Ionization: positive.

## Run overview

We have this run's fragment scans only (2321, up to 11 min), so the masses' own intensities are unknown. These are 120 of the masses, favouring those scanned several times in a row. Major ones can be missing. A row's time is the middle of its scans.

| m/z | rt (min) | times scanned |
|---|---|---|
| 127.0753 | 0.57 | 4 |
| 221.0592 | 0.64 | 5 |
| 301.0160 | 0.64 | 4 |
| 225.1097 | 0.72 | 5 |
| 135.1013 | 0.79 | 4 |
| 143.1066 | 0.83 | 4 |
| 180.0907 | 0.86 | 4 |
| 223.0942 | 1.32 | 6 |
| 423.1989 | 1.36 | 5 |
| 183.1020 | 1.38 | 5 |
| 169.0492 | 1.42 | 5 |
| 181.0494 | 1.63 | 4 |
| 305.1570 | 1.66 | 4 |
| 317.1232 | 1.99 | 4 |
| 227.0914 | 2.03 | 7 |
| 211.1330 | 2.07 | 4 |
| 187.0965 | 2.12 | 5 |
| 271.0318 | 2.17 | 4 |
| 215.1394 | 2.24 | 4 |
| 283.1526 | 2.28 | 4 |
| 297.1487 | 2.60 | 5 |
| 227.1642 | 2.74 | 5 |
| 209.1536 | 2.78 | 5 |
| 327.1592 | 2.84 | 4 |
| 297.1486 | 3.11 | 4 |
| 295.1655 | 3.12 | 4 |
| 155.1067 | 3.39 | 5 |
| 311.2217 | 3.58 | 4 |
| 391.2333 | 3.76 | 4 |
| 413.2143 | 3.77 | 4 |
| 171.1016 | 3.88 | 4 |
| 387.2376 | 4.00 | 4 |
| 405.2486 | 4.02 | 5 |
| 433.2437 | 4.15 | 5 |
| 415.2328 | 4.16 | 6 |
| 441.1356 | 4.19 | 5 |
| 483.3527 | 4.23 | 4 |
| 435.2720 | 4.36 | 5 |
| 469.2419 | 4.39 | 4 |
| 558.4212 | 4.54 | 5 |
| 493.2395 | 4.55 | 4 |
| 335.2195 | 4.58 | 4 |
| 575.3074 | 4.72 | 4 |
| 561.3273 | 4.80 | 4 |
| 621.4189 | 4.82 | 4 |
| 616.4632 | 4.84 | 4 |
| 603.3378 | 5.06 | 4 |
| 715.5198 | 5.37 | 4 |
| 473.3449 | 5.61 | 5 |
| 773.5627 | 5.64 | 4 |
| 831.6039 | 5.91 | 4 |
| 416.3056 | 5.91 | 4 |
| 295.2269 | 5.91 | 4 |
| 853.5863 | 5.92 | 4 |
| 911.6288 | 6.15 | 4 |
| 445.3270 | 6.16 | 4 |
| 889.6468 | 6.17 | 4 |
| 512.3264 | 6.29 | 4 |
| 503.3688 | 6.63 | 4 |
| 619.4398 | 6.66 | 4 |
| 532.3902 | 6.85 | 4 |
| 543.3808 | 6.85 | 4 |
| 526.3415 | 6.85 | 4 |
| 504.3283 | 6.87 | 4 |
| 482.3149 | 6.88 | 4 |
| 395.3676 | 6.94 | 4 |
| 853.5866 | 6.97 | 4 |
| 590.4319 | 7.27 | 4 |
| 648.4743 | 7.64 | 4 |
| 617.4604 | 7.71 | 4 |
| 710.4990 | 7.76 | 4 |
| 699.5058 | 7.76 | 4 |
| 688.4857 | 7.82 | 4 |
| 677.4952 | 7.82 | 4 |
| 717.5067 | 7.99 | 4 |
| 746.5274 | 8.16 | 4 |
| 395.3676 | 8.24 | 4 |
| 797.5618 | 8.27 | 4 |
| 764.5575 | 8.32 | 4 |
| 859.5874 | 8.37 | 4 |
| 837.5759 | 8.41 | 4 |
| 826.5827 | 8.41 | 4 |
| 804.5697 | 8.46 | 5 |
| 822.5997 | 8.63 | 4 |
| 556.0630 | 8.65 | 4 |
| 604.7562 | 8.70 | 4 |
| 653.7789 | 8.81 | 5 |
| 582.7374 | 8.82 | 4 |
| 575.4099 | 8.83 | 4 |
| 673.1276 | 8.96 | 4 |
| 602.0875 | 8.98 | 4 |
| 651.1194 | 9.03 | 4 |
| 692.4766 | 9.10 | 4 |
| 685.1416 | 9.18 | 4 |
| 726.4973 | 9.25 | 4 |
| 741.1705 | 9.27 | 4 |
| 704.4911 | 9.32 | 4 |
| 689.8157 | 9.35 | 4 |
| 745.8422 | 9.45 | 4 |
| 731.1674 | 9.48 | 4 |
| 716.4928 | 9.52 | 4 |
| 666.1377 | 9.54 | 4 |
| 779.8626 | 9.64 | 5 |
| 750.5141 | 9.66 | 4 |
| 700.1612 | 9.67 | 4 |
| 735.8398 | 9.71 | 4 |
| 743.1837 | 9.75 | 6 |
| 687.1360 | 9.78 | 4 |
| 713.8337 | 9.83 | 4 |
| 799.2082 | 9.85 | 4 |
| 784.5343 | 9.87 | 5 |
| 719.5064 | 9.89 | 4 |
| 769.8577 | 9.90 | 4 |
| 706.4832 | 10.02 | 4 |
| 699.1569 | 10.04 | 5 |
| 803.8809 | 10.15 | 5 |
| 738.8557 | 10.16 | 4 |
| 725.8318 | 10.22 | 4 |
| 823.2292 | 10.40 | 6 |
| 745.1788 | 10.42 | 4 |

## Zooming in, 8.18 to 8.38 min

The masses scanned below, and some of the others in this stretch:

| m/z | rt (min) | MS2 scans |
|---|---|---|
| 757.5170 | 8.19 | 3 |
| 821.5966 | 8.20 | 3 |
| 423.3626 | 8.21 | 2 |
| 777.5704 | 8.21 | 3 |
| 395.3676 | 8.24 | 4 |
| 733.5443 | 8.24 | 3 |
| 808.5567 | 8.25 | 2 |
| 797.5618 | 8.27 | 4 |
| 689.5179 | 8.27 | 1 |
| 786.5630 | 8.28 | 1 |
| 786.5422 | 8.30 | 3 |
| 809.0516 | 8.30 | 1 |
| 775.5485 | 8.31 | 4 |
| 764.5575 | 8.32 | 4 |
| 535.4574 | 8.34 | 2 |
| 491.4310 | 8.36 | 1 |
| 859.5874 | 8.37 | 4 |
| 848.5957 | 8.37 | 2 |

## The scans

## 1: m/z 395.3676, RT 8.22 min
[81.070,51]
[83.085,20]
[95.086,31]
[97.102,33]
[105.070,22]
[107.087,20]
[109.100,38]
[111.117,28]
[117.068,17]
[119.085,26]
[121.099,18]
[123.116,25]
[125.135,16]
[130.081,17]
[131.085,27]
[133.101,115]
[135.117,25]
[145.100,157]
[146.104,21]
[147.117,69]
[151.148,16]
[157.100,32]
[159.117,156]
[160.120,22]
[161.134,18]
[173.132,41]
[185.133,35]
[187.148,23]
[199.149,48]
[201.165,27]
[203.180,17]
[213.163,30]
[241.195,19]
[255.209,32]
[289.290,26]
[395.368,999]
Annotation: Tentative composition C29H47+. Confidence 0.88.
Peak formulas, by exact mass: m/z 81.070 C6H9+; m/z 83.085 C6H11+; m/z 95.086 C7H11+; m/z 97.102 C7H13+; m/z 105.070 C8H9+; m/z 109.100 C8H13+; m/z 111.117 C8H15+; m/z 119.085 C9H11+; m/z 123.116 C9H15+; m/z 131.085 C10H11+; m/z 133.101 C10H13+; m/z 135.117 C10H15+; m/z 145.100 C11H13+; m/z 147.117 C11H15+; m/z 151.148 C11H19+; m/z 159.117 C12H15+; m/z 173.132 C13H17+; m/z 185.133 C14H17+; m/z 187.148 C14H19+; m/z 203.180 C15H23+; m/z 213.163 C16H21+; m/z 241.195 C18H25+; m/z 255.209 C19H27+; m/z 289.290 C21H37+; m/z 395.368 precursor
Possible structures (probability): Ikshusterol, CCC(CCC(C)C1CCC2C3C(O)C=C4CC(O)CCC4(C)C3CCC12C)C(C)C as [M+H-2H2O]+: 19%; Stigmast-4-ene-3,6-diol, CCC(CCC(C)C1CCC2C3CC(O)C4=CC(O)CCC4(C)C3CCC12C)C(C)C as [M+H-2H2O]+: 4%; CCC(CCC(C)C1CCC2C3C=CC4=CC=CCC4(C)C3CCC12C)C(C)C as [M+H]+: 4%; not listed: 73%

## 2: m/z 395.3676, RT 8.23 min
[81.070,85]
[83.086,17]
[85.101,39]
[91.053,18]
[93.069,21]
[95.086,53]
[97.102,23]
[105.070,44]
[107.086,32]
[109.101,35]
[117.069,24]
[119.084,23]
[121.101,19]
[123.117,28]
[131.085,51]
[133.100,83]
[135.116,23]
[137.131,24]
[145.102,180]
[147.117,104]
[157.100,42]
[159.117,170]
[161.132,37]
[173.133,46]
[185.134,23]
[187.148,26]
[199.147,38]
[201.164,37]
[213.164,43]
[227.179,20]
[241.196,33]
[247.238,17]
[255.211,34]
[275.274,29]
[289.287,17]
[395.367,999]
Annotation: Tentative composition C29H47+. Confidence 0.88. Likely class: Steroids and steroid derivatives.
Peak formulas, by exact mass: m/z 81.070 C6H9+; m/z 85.101 C6H13+; m/z 91.053 C7H7+; m/z 93.069 C7H9+; m/z 95.086 C7H11+; m/z 97.102 C7H13+; m/z 105.070 C8H9+; m/z 107.086 C8H11+; m/z 109.101 C8H13+; m/z 117.069 C9H9+; m/z 121.101 C9H13+; m/z 123.117 C9H15+; m/z 131.085 C10H11+; m/z 133.100 C10H13+; m/z 135.116 C10H15+; m/z 137.131 C10H17+; m/z 145.102 C11H13+; m/z 147.117 C11H15+; m/z 157.100 C12H13+; m/z 159.117 C12H15+; m/z 161.132 C12H17+; m/z 187.148 C14H19+; m/z 201.164 C15H21+; m/z 213.164 C16H21+; m/z 227.179 C17H23+; m/z 255.211 C19H27+; m/z 275.274 C20H35+; m/z 395.367 precursor
Possible structures (probability): Ikshusterol, CCC(CCC(C)C1CCC2C3C(O)C=C4CC(O)CCC4(C)C3CCC12C)C(C)C as [M+H-2H2O]+: 19%; Stigmast-4-ene-3,6-diol, CCC(CCC(C)C1CCC2C3CC(O)C4=CC(O)CCC4(C)C3CCC12C)C(C)C as [M+H-2H2O]+: 4%; CCC(CCC(C)C1CCC2C3C=CC4=CC=CCC4(C)C3CCC12C)C(C)C as [M+H]+: 4%; not listed: 73%

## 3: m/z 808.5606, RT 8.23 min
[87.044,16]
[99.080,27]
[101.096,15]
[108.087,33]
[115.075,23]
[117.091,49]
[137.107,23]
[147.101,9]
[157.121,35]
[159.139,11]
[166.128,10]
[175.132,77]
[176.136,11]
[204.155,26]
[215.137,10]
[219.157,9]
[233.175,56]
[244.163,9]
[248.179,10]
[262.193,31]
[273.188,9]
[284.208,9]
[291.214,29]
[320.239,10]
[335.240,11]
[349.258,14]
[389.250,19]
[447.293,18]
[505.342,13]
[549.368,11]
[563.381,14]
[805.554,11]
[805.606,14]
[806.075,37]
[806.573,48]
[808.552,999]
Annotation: By mass alone: 147.101 C7H15O3+, 137.107 C8H13N2+, 117.091 C6H13O2+, 115.075 C6H11O2+, 101.096 C6H13O+, 99.080 C6H11O+, 87.044 C4H7O2+.

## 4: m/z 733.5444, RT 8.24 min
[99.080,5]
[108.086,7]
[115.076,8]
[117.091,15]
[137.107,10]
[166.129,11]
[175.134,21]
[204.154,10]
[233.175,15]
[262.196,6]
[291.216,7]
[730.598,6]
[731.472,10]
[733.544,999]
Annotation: The ion is C38H78NaO11+. This ion alone may not settle the call.

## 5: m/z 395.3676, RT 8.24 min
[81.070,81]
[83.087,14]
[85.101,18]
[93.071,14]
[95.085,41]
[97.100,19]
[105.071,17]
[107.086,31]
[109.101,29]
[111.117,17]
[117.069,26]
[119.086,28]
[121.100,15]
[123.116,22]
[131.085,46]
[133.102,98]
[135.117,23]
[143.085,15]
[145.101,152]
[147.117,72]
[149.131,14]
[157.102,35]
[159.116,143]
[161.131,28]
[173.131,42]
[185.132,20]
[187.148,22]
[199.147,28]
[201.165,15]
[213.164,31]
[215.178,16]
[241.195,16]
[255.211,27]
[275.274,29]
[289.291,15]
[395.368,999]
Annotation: Tentative composition C29H47+. Confidence 0.88. Likely class: Steroids and steroid derivatives.
Peak formulas, by exact mass: m/z 81.070 C6H9+; m/z 85.101 C6H13+; m/z 95.085 C7H11+; m/z 97.100 C7H13+; m/z 107.086 C8H11+; m/z 109.101 C8H13+; m/z 111.117 C8H15+; m/z 117.069 C9H9+; m/z 119.086 C9H11+; m/z 121.100 C9H13+; m/z 131.085 C10H11+; m/z 133.102 C10H13+; m/z 135.117 C10H15+; m/z 143.085 C11H11+; m/z 145.101 C11H13+; m/z 147.117 C11H15+; m/z 157.102 C12H13+; m/z 159.116 C12H15+; m/z 173.131 C13H17+; m/z 185.132 C14H17+; m/z 187.148 C14H19+; m/z 199.147 C15H19+; m/z 201.165 C15H21+; m/z 213.164 C16H21+; m/z 241.195 C18H25+; m/z 255.211 C19H27+; m/z 275.274 C20H35+; m/z 395.368 precursor
Possible structures (probability): Ikshusterol, CCC(CCC(C)C1CCC2C3C(O)C=C4CC(O)CCC4(C)C3CCC12C)C(C)C as [M+H-2H2O]+: 19%; Stigmast-4-ene-3,6-diol, CCC(CCC(C)C1CCC2C3CC(O)C4=CC(O)CCC4(C)C3CCC12C)C(C)C as [M+H-2H2O]+: 4%; CCC(CCC(C)C1CCC2C3C=CC4=CC=CCC4(C)C3CCC12C)C(C)C as [M+H]+: 4%; not listed: 73%

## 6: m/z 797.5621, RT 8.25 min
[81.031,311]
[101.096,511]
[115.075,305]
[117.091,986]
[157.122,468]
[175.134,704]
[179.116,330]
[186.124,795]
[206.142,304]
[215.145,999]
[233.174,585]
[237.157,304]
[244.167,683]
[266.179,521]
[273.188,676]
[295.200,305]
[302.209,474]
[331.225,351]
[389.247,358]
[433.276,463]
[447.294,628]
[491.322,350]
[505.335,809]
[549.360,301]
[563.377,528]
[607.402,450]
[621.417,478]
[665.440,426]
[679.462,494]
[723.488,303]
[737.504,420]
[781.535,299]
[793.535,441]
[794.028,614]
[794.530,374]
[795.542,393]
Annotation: By mass alone: 157.122 C9H17O2+, 117.091 C6H13O2+, 115.075 C6H11O2+, 101.096 C6H13O+.

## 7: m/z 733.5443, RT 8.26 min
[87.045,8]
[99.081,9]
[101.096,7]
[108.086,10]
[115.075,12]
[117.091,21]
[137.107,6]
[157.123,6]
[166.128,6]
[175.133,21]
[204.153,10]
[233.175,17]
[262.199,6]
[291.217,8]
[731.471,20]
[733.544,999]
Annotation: [M+Na]+ of C38H78O11; a weak lead is CCCCCCCCCCCCCCCCCCOCCOCCOCCOCCOCCOCCOCCOCCOCCOCCO or something close to it. This ion alone may not settle the call. Confidence 0.50.
Peak formulas, by exact mass: m/z 99.081 C6H11O+; m/z 101.096 C6H13O+; m/z 115.075 C6H11O2+; m/z 117.091 C6H13O2+; m/z 175.133 C9H19O3+; m/z 233.175 C12H25O4+; m/z 291.217 C15H31O5+; m/z 733.544 precursor

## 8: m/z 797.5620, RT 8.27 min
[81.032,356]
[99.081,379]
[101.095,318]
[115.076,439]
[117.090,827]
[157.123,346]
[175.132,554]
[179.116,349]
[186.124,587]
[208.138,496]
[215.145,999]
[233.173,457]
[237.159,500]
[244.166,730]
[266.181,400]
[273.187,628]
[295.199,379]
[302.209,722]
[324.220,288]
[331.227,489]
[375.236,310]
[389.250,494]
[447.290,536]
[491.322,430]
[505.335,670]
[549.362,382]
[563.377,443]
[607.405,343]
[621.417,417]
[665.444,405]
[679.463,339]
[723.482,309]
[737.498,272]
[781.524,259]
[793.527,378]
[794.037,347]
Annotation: By mass alone: 157.123 C9H17O2+, 99.081 C6H11O+.

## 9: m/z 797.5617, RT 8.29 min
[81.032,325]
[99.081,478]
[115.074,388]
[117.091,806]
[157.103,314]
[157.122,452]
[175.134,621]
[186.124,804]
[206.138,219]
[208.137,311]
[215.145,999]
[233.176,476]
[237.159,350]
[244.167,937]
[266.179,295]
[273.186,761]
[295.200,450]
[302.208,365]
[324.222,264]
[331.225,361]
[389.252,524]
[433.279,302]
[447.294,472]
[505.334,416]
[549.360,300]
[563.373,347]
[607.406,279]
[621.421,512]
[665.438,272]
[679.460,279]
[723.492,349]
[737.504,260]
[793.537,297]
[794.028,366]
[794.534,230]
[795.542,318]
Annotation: By mass alone: 157.122 C9H17O2+, 117.091 C6H13O2+, 99.081 C6H11O+.

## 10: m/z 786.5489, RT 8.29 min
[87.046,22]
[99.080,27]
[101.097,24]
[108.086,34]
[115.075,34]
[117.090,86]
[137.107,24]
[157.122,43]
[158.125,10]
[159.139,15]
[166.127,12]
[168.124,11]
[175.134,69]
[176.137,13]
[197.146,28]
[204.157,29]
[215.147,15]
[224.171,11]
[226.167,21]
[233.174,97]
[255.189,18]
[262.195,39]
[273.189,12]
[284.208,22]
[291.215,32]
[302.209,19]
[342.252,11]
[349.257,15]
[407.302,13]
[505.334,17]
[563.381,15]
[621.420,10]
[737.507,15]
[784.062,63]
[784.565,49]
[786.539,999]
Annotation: By mass alone: 168.124 C7H14N5+, 137.107 C8H13N2+, 115.075 C6H11O2+, 99.080 C6H11O+.

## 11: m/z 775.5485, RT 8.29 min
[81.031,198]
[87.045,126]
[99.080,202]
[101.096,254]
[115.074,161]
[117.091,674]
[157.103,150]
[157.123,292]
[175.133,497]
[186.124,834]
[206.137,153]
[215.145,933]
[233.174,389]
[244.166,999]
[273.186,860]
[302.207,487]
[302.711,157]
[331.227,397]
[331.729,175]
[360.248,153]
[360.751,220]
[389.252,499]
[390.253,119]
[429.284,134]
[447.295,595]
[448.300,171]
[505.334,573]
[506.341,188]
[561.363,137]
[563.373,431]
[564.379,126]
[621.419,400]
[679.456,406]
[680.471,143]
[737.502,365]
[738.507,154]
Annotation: By mass alone: 157.123 C9H17O2+, 117.091 C6H13O2+, 101.096 C6H13O+.

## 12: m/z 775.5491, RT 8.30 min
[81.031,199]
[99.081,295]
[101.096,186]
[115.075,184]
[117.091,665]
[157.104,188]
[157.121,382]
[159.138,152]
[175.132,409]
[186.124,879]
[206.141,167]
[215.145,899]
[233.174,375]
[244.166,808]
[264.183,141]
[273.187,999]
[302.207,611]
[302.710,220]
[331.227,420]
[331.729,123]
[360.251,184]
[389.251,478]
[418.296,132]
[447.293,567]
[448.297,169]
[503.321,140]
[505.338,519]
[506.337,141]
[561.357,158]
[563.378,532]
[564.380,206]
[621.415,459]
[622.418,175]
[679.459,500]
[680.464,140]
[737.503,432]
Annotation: By mass alone: 159.138 C9H19O2+, 117.091 C6H13O2+, 115.075 C6H11O2+, 101.096 C6H13O+, 99.081 C6H11O+.

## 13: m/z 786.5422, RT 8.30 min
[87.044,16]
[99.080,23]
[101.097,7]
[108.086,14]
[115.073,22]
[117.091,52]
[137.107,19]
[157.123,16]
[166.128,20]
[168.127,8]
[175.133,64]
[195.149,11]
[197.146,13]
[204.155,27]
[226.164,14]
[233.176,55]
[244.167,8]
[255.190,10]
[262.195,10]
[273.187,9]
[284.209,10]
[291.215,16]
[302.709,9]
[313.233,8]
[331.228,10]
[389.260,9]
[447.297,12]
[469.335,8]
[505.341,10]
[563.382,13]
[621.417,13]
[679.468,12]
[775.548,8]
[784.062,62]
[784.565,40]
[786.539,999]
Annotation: Tentative composition C46H77NO7P+. A better scan would help confirm this.

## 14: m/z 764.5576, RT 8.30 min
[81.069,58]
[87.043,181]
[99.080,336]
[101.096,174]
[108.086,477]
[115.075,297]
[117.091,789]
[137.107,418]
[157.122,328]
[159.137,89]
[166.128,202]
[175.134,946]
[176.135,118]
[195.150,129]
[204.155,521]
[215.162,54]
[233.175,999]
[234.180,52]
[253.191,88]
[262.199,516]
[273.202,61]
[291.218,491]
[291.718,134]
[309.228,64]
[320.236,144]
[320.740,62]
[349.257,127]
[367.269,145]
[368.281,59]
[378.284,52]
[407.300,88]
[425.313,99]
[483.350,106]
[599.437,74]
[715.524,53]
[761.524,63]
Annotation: Tentatively the lipid PC O-36:6 (C44H78NO7P, [M+H]+). A better scan would help confirm this. Confidence 0.69.
Peak formulas, by exact mass: m/z 87.043 C4H7O2+; m/z 99.080 C6H11O+; m/z 101.096 C6H13O+; m/z 115.075 C6H11O2+; m/z 117.091 C6H13O2+; m/z 157.122 C9H17O2+; m/z 159.137 C9H19O2+; m/z 175.134 C9H19O3+; m/z 233.175 C12H25O4+; m/z 291.218 C18H29NO2+•; m/z 320.236 C23H30N+

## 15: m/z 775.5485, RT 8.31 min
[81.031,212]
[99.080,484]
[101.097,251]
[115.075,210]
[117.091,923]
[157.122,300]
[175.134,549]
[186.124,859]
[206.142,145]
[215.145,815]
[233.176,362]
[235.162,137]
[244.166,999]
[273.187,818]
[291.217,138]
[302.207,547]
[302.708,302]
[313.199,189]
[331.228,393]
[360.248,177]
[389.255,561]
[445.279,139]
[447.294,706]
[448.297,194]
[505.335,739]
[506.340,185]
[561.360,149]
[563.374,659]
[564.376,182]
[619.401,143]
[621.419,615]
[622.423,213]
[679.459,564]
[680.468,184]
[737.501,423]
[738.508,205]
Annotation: By mass alone: 157.122 C9H17O2+, 117.091 C6H13O2+, 115.075 C6H11O2+, 101.097 C6H13O+, 99.080 C6H11O+.

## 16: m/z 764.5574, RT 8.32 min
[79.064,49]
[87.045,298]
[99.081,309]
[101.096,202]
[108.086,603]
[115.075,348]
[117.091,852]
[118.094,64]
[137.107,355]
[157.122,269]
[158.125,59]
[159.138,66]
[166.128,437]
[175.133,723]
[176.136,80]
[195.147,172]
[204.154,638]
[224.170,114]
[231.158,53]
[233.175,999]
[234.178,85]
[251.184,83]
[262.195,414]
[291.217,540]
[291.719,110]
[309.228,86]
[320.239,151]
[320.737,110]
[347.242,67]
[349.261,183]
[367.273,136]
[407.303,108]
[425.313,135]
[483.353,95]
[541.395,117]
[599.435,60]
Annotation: Tentatively the lipid PC O-36:6 (C44H78NO7P, [M+H]+). A better scan would help confirm this. Confidence 0.69.
Peak formulas, by exact mass: m/z 87.045 C4H7O2+; m/z 101.096 C6H13O+; m/z 115.075 C6H11O2+; m/z 117.091 C6H13O2+; m/z 157.122 C9H17O2+; m/z 159.138 C9H19O2+; m/z 175.133 C9H19O3+; m/z 231.158 C12H23O4+; m/z 233.175 C12H25O4+; m/z 349.261 C21H35NO3+•; m/z 367.273 C21H37NO4+•; m/z 407.303 C24H41NO4+•

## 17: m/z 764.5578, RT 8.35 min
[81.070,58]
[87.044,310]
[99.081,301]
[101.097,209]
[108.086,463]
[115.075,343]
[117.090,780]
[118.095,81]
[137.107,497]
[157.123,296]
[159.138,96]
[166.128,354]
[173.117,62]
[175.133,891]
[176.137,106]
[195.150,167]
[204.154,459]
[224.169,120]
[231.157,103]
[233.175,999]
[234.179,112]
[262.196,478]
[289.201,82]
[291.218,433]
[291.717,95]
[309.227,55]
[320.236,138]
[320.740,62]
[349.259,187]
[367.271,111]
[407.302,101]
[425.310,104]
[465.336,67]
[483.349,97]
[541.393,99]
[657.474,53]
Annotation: Tentatively the lipid PC O-36:6 (C44H78NO7P, [M+H]+). A better scan would help confirm this. Confidence 0.69.
Peak formulas, by exact mass: m/z 81.070 C6H9+; m/z 87.044 C4H7O2+; m/z 99.081 C6H11O+; m/z 101.097 C6H13O+; m/z 115.075 C6H11O2+; m/z 117.090 C6H13O2+; m/z 157.123 C9H17O2+; m/z 159.138 C9H19O2+; m/z 173.117 C9H17O3+; m/z 175.133 C9H19O3+; m/z 233.175 C12H25O4+; m/z 320.236 C23H30N+; m/z 367.271 C21H37NO4+•; m/z 407.302 C24H41NO4+•

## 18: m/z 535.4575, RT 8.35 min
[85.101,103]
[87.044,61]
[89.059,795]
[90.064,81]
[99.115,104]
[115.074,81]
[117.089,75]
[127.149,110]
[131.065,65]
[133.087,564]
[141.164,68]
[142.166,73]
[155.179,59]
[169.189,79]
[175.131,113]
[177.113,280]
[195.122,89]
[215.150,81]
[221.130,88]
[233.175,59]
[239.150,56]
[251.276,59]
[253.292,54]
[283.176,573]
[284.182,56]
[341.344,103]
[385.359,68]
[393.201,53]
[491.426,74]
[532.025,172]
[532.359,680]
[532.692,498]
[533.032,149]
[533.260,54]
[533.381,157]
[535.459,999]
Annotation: Likely formula C30H62O7 ([M+H]+, ion C30H63O7+).

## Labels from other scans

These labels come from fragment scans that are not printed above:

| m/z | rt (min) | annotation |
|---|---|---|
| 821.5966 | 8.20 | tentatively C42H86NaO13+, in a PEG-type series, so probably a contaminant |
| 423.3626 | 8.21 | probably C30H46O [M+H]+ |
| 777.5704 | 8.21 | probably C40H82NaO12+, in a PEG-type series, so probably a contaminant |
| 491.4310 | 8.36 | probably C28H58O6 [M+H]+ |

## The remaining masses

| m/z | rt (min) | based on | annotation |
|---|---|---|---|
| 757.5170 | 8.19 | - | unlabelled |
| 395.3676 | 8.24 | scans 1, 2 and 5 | tentatively C29H47+ |
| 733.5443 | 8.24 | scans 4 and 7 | tentatively CCCCCCCCCCCCCCCCCCOCCOCCOCCOCCOCCOCCOCCOCCOCCOCCO or an isomer, C38H78O11 [M+Na]+, usually a lab contaminant |
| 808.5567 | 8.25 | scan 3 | unlabelled |
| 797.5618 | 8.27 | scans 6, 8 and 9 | unlabelled |
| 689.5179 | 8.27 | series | likely an ethoxylated polymer, in a series 44.026 Da apart in neutral mass |
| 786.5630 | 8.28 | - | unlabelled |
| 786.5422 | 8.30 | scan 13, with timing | tentatively C46H77NO7P+, though it may just be [M+Na]+ of the molecule that gives 764.5575 (tentatively PC O-36:6) |
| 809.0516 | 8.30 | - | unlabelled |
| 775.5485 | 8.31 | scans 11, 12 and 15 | unlabelled |
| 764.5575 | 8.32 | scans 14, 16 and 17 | tentatively PC O-36:6, C44H78NO7P [M+H]+ |
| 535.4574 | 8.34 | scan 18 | probably C30H62O7 [M+H]+ |
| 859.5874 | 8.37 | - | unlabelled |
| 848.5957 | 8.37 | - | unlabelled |